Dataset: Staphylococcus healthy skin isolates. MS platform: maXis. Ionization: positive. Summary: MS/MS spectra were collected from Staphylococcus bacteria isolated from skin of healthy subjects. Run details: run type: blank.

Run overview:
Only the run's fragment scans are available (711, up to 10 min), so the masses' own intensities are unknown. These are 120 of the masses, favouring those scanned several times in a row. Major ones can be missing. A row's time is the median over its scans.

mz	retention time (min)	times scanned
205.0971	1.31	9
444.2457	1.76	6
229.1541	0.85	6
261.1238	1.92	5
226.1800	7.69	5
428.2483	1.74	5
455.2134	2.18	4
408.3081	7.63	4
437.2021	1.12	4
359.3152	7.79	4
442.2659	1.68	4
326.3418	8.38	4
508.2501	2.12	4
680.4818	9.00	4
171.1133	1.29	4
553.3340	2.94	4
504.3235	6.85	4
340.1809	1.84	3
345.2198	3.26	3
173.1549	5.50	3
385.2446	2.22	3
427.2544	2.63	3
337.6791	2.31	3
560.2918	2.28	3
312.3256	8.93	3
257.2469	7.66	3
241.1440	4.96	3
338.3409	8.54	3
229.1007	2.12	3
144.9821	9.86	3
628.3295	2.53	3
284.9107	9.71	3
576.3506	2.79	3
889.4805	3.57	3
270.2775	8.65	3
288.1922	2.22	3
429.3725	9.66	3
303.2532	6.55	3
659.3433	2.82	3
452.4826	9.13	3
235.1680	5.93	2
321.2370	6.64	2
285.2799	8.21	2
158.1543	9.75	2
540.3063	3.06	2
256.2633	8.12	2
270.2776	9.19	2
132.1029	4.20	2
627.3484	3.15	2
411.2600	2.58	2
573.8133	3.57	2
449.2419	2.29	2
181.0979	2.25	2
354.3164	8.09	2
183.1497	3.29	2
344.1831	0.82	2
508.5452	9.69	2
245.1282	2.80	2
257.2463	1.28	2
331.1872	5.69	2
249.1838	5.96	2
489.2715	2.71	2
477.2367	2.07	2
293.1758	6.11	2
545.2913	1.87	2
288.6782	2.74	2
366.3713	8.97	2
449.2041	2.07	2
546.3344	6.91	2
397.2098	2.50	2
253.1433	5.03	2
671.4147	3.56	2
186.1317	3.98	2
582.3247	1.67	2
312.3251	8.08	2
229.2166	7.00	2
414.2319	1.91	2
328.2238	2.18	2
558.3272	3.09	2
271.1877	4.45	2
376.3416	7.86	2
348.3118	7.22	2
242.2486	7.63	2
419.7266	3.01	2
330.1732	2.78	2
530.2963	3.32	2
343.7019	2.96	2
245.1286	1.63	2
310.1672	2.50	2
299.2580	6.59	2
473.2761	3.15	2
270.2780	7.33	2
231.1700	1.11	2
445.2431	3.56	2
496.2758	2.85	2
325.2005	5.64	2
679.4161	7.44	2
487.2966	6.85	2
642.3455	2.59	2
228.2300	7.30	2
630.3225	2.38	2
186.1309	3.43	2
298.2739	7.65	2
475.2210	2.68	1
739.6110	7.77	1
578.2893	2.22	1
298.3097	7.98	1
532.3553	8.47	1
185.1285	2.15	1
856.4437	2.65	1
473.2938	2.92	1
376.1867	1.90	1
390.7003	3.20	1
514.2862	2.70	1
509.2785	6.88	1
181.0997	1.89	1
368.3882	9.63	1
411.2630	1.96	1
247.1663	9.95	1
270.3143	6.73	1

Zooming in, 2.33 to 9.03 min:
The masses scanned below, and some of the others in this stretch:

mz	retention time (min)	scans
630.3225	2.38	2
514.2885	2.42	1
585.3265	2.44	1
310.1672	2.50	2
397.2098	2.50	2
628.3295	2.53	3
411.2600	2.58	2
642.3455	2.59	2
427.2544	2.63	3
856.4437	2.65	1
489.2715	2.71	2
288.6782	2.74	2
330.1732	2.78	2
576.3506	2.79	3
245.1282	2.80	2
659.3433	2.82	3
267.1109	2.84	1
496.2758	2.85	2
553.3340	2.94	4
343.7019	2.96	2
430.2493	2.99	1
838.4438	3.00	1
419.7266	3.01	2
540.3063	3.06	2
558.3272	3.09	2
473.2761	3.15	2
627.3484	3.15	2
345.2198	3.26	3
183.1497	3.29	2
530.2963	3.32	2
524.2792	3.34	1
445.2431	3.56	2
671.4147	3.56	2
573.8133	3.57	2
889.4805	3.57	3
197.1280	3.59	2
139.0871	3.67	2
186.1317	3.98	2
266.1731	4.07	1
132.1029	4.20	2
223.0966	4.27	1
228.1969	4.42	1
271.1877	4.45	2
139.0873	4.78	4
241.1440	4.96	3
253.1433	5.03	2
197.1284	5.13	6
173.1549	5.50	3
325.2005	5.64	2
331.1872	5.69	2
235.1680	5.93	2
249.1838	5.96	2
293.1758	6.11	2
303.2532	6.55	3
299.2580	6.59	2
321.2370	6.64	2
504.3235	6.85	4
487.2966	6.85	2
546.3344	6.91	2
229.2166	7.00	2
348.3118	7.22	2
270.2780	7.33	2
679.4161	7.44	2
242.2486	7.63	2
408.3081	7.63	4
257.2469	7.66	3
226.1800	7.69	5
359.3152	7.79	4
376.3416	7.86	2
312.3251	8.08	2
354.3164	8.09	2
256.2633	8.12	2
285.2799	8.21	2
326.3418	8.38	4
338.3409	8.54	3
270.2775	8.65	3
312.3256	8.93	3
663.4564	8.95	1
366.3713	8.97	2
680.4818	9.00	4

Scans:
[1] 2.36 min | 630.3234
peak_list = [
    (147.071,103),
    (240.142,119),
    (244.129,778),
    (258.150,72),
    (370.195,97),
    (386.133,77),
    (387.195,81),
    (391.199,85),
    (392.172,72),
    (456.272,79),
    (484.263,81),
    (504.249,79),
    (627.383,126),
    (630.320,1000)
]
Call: Likely formula C30H43N7O8 ([M+H]+, ion C30H44N7O8+). A better scan would help confirm this.

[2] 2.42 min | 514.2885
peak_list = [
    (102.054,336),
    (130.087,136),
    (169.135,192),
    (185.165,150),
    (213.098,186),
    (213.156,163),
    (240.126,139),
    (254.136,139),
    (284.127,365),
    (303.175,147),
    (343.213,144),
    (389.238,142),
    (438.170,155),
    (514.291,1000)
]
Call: Best ion formula, uncertain: C23H40N5O8+. A better scan would help confirm this.

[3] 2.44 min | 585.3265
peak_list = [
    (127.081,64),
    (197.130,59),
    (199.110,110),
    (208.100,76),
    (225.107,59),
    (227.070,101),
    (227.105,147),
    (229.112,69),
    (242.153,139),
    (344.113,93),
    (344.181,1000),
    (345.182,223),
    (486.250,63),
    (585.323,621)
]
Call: Likely formula C26H44N6O9 ([M+H]+, ion C26H45N6O9+). A better scan would help confirm this.

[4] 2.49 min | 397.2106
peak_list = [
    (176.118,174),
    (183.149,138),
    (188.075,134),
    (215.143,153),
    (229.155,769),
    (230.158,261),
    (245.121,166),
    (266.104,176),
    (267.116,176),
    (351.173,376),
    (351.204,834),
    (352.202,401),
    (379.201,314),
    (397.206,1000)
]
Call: Mass differences fit H2O to 379.201, CH2O2 to 351.204.

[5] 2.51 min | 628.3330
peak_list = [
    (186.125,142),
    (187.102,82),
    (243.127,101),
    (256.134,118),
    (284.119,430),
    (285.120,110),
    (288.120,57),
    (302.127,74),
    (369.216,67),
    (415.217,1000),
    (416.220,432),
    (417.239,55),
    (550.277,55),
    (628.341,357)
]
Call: Likely formula C27H45N7O10 ([M+H]+, ion C27H46N7O10+). A better scan would help confirm this.

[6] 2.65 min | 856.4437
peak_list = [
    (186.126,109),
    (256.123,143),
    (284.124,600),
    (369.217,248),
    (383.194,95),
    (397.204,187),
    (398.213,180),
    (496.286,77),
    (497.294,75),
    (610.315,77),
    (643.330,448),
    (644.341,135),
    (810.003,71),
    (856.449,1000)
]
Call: Best ion formula, uncertain: C37H62N9O14+. A better scan would help confirm this.

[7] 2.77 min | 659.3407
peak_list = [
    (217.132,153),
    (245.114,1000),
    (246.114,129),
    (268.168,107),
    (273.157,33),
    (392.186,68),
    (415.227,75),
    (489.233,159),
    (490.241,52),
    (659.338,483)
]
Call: [M+H]+ of C32H46N6O9; probably CC(NC(=O)C(N)C(C)C)C(=O)N1CCCC1C(=O)NC(Cc1ccccc1)C(=O)N1CCCC1C(=O)NC(CCC(=O)O)C(=O)O or a near isomer.

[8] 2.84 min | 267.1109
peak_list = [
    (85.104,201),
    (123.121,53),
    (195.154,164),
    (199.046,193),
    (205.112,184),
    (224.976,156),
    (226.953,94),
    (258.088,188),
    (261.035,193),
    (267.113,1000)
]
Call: Best ion formula, uncertain: C14H16N2NaO2+. Another ion of the same compound would help confirm this.

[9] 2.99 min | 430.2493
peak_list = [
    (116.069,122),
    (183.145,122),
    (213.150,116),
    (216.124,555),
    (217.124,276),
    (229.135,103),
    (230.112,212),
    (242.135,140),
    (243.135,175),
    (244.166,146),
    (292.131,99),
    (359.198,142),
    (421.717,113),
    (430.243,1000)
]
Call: By mass alone: 116.069 C5H10NO2+.

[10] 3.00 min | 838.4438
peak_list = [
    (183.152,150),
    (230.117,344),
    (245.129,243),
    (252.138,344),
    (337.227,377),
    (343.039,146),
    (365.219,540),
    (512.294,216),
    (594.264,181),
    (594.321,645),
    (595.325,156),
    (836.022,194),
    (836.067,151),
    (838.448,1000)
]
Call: Best ion formula, uncertain: C41H60N9O10+.
Chance of each structure for C41H59N9O10 [M+H]+:
- CCC(C)C(NC(=O)C1CCCN1C(=O)CNC(=O)C1CCCN1C(=O)C(Cc1ccccc1)NC(=O)C1CCCN1)C(=O)N1CCCC1C(=O)NC(CC(N)=O)C(=O)O, p=14%
- none of these, p=86%

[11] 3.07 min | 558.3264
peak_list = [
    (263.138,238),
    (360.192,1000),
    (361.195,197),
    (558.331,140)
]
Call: [M+H]+ of C29H43N5O6; probably CC(C)C(N)C(=O)NC(C(=O)N1CCCC1C(=O)N1CCCC1C(=O)NC(Cc1ccccc1)C(=O)O)C(C)C or a near isomer.

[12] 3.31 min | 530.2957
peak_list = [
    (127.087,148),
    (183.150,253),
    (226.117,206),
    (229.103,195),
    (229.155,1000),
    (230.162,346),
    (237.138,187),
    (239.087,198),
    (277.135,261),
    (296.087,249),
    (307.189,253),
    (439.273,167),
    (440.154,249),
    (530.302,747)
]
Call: Likely formula C27H39N5O6 ([M+H]+, ion C27H40N5O6+). A better scan would help confirm this.
Chance of each structure for C27H39N5O6 [M+H]+:
- CCC(C)C(NC(=O)C1CCCN1C(=O)C(Cc1ccccc1)NC(=O)C1CCCN1C(=O)CN)C(=O)O, p=40%
- CC(C)CC(NC(=O)C1CCCN1C(=O)C(Cc1ccccc1)NC(=O)C1CCCN1C(=O)CN)C(=O)O, p=13%
- none of these, p=47%

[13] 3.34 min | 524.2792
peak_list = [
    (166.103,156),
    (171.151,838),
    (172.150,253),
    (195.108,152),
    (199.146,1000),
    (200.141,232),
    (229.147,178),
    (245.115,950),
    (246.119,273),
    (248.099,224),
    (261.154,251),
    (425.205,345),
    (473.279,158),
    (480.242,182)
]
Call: By mass alone: 171.151 C9H19N2O+.

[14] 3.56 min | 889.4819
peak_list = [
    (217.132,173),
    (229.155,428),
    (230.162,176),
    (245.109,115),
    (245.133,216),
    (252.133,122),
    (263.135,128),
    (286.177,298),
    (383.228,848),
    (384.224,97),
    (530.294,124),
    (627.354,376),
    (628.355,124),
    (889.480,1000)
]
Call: [M+H]+ of C46H64N8O10; a weak lead is CCC(C)C(NC(=O)C1CCCN1C(=O)CNC(=O)C1CCCN1C(=O)C(Cc1ccccc1)NC(=O)C1CCCN1C(=O)C(Cc1ccc(O)cc1)NC(=O)C(N)C(C)C)C(=O)O or something close to it. Likely class: Carboxylic acids and derivatives.
Chance of each structure for C46H64N8O10 [M+H]+:
- CCC(C)C(NC(=O)C1CCCN1C(=O)CNC(=O)C1CCCN1C(=O)C(Cc1ccccc1)NC(=O)C1CCCN1C(=O)C(Cc1ccc(O)cc1)NC(=O)C(N)C(C)C)C(=O)O, p=38%
- none of these, p=62%

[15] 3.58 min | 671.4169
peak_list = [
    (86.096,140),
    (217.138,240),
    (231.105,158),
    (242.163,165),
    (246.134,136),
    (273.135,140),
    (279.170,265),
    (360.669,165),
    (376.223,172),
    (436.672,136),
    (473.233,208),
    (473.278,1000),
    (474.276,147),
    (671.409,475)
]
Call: [M+H]+ of C35H54N6O7; a weak lead is CC(C)CC(NC(=O)C(Cc1ccccc1)NC(=O)C1CCCN1C(=O)C1CCCN1C(=O)C(NC(=O)C(N)C(C)C)C(C)C)C(=O)O or something close to it. Likely class: Polypeptides. A better scan would help confirm this.

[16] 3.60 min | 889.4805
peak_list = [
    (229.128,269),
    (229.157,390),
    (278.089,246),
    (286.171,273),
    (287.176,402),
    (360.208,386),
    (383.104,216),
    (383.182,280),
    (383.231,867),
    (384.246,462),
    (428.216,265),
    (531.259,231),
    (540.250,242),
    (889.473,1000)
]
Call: [M+H]+ of C46H64N8O10; a weak lead is CCC(C)C(NC(=O)C1CCCN1C(=O)CNC(=O)C1CCCN1C(=O)C(Cc1ccccc1)NC(=O)C1CCCN1C(=O)C(Cc1ccc(O)cc1)NC(=O)C(N)C(C)C)C(=O)O or something close to it. A better scan would help confirm this.
Chance of each structure for C46H64N8O10 [M+H]+:
- CCC(C)C(NC(=O)C1CCCN1C(=O)CNC(=O)C1CCCN1C(=O)C(Cc1ccccc1)NC(=O)C1CCCN1C(=O)C(Cc1ccc(O)cc1)NC(=O)C(N)C(C)C)C(=O)O, p=34%
- none of these, p=66%

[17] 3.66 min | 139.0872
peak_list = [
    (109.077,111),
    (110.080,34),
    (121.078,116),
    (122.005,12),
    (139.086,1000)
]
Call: The ion is C7H11N2O+. A better scan would help confirm this.

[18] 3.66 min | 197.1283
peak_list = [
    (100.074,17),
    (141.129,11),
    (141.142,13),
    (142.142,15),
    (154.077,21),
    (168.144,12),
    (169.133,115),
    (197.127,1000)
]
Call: Likely formula C10H16N2O2 ([M+H]+, ion C10H17N2O2+).
Chance of each structure for C10H16N2O2 [M+H]+:
- CCCC1NC(=O)C2CCCN2C1=O, p=12%
- none of these, p=88%

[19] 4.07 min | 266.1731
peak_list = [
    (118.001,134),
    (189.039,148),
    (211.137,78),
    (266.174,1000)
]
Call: The ion is C13H25NNaO3+. Another ion of the same compound would help confirm this.

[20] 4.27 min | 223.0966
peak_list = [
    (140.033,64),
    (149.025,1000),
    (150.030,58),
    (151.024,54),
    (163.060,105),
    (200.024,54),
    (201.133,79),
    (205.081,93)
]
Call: Best ion formula, uncertain: C12H15O4+. A better scan would help confirm this.
Chance of each structure for C12H14O4 [M+H]+:
- Diethyl phthalate, CCOC(=O)c1ccccc1C(=O)OCC, p=13%
- none of these, p=87%

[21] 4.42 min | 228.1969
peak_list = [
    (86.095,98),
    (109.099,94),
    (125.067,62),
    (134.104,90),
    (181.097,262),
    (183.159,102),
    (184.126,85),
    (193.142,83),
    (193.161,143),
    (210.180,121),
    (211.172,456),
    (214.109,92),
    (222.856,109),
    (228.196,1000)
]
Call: Best ion formula, uncertain: C13H26NO2+. A better scan would help confirm this.

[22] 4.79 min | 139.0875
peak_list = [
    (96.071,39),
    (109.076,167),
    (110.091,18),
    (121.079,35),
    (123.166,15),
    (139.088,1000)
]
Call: Likely formula C7H10N2O ([M+H]+, ion C7H11N2O+). A better scan would help confirm this.
Chance of each structure for C7H10N2O [M+H]+:
- 2-(3-methyloxetan-3-yl)-1H-imidazole, CC1(c2ncc[nH]2)COC1, p=13%
- 5-methyl-2-(oxiran-2-ylmethyl)-1H-imidazole, Cc1cnc(CC2CO2)[nH]1, p=4%
- (2,5-dimethylpyrimidin-4-yl)methanol, Cc1ncc(C)c(CO)n1, p=3%
- none of these, p=80%

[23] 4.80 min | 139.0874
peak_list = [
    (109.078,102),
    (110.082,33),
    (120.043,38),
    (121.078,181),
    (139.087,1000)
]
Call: The ion is C7H11N2O+. A better scan would help confirm this.

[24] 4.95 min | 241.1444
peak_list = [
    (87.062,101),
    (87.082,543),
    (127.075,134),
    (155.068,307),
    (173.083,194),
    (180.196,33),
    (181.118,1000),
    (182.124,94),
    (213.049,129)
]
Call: Mass differences fit C5H8 to 173.083. By mass alone: 87.082 C5H11O+.

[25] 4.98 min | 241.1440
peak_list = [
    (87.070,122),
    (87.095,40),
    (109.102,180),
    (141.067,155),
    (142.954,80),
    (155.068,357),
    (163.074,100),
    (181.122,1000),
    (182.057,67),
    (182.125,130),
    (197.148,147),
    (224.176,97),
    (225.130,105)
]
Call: Tentative formulas, best first: C13H21O4+, score 0.34. Mass differences fit C2H4O2 to 181.122, C5H8O4 to 109.102. By mass alone: 109.102 C8H13+.

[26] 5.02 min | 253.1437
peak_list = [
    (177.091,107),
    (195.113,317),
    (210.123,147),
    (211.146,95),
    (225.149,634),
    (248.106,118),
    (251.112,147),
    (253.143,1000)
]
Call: Likely formula C14H20O4 ([M+H]+, ion C14H21O4+). A better scan would help confirm this.

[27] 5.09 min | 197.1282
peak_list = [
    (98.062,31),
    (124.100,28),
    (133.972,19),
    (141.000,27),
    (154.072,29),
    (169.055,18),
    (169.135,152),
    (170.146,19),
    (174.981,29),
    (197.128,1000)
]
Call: Best ion formula, uncertain: C10H17N2O2+.

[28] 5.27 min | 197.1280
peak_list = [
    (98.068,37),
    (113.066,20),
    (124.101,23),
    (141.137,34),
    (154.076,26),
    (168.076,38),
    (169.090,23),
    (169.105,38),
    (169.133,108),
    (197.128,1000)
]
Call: Best ion formula, uncertain: C10H17N2O2+.

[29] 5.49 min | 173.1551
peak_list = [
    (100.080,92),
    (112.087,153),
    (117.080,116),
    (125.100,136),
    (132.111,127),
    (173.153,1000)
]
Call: Best ion formula, uncertain: C10H21O2+. A better scan would help confirm this.

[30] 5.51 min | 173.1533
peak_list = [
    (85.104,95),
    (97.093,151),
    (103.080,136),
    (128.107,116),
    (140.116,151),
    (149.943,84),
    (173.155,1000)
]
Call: The ion is C10H21O2+. A better scan would help confirm this.

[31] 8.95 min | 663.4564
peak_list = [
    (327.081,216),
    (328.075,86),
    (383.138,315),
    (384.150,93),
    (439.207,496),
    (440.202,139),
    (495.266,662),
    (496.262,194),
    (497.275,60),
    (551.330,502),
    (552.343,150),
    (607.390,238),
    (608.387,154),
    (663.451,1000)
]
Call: C42H63O4P, [M+H]+: Tris(2,4-di-tert-butylphenyl)phosphate or an isomer (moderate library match). O(c1ccc(C(C)(C)C)cc1C(C)(C)C)P(=O)(Oc1ccc(C(C)(C)C)cc1C(C)(C)C)Oc1ccc(C(C)(C)C)cc1C(C)(C)C

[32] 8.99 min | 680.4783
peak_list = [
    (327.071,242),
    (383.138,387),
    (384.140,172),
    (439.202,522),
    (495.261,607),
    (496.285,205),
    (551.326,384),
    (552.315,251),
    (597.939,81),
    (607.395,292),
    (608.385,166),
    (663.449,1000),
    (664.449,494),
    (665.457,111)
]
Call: Elutes with scan 31, and the two masses fit one molecule, C42H63O4P, as [M+H]+ there and [M+NH4]+ here. So this ion is probably C42H67NO4P+.

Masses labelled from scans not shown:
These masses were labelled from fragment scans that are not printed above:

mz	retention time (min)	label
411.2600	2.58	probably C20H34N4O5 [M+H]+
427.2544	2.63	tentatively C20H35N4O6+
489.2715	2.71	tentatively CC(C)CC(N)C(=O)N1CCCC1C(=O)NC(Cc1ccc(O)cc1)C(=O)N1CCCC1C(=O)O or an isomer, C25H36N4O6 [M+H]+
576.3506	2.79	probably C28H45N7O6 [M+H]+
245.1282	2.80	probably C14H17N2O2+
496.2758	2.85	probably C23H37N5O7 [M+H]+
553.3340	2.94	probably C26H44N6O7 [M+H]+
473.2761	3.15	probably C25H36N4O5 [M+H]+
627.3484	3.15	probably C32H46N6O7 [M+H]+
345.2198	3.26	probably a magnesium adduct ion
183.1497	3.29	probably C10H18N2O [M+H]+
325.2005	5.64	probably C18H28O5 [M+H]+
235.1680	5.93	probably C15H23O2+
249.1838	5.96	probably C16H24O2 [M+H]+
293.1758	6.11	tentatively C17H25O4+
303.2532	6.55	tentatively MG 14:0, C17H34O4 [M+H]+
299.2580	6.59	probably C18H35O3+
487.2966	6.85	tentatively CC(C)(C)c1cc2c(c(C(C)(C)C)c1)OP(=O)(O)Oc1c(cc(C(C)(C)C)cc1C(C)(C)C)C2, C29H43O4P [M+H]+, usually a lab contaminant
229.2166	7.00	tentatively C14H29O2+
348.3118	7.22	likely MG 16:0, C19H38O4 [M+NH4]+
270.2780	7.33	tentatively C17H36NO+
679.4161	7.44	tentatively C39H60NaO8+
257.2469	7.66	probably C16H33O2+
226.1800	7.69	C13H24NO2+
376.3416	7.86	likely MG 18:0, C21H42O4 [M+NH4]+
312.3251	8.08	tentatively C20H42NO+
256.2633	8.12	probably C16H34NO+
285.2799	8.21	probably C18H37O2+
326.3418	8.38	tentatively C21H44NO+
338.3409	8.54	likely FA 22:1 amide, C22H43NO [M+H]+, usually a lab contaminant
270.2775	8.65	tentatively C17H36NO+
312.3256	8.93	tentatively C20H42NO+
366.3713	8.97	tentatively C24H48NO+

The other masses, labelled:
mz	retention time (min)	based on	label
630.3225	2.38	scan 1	probably C30H43N7O8 [M+H]+
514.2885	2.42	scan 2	tentatively C23H40N5O8+
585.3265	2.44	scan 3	probably C26H44N6O9 [M+H]+
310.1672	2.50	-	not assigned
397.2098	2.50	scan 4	not assigned
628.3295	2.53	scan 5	probably C27H45N7O10 [M+H]+
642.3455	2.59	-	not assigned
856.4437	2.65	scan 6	tentatively C37H62N9O14+
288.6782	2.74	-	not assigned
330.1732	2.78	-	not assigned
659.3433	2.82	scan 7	likely CC(NC(=O)C(N)C(C)C)C(=O)N1CCCC1C(=O)NC(Cc1ccccc1)C(=O)N1CCCC1C(=O)NC(CCC(=O)O)C(=O)O or an isomer, C32H46N6O9 [M+H]+
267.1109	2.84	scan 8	tentatively C14H16N2NaO2+
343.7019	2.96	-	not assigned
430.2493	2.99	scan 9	not assigned
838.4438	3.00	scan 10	tentatively C41H60N9O10+
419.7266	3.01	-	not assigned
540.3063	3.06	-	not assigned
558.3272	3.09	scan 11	likely CC(C)C(N)C(=O)NC(C(=O)N1CCCC1C(=O)N1CCCC1C(=O)NC(Cc1ccccc1)C(=O)O)C(C)C or an isomer, C29H43N5O6 [M+H]+
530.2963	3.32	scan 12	probably C27H39N5O6 [M+H]+
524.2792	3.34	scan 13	not assigned
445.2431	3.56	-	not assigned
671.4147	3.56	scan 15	tentatively CC(C)CC(NC(=O)C(Cc1ccccc1)NC(=O)C1CCCN1C(=O)C1CCCN1C(=O)C(NC(=O)C(N)C(C)C)C(C)C)C(=O)O or an isomer, C35H54N6O7 [M+H]+
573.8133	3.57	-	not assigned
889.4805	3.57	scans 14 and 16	tentatively CCC(C)C(NC(=O)C1CCCN1C(=O)CNC(=O)C1CCCN1C(=O)C(Cc1ccccc1)NC(=O)C1CCCN1C(=O)C(Cc1ccc(O)cc1)NC(=O)C(N)C(C)C)C(=O)O or an isomer, C46H64N8O10 [M+H]+
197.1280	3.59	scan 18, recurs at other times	probably C10H16N2O2 [M+H]+ (perhaps background, or a peak's tail)
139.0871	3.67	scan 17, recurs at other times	probably C7H11N2O+ (perhaps background, or a peak's tail)
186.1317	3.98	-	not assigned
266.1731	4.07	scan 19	probably C13H25NNaO3+
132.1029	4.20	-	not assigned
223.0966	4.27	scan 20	tentatively C12H15O4+
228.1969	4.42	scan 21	tentatively C13H26NO2+
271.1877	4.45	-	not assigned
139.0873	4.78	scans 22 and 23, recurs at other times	probably C7H10N2O [M+H]+ (perhaps background, or a peak's tail)
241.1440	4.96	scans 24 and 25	not assigned
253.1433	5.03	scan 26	probably C14H20O4 [M+H]+
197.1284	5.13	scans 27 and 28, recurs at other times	tentatively C10H17N2O2+ (perhaps background, or a peak's tail)
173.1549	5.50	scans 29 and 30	tentatively C10H21O2+
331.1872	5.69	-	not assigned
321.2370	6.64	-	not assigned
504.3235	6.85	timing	probably [M+NH4]+ of the molecule that gives 487.2966 (C29H43O4P), usually a lab contaminant
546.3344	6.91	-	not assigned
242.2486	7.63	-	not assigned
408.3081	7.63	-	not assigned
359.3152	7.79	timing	probably [M+H]+ of the molecule that gives 376.3416 (likely MG 18:0)
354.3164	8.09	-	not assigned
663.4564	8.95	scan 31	tentatively Tris(2,4-di-tert-butylphenyl)phosphate or an isomer, C42H63O4P [M+H]+, usually a lab contaminant
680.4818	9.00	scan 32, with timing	probably [M+NH4]+ of the molecule that gives 663.4564 (tentatively Tris(2,4-di-tert-butylphenyl)phosphate or an isomer), usually a lab contaminant

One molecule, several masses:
- At 6.85 min, 2 masses probably come from one molecule, tentatively CC(C)(C)c1cc2c(c(C(C)(C)C)c1)OP(=O)(O)Oc1c(cc(C(C)(C)C)cc1C(C)(C)C)C2 (C29H43O4P), usually a lab contaminant: 487.2966 [M+H]+ and 504.3235 [M+NH4]+.
- At 7.86 min, 2 masses probably come from one molecule, likely MG 18:0 (C21H42O4): 376.3416 [M+NH4]+ and 359.3152 [M+H]+.
- At 8.95 min, 2 masses probably come from one molecule, tentatively Tris(2,4-di-tert-butylphenyl)phosphate or an isomer (C42H63O4P), usually a lab contaminant: 663.4564 [M+H]+ and 680.4818 [M+NH4]+.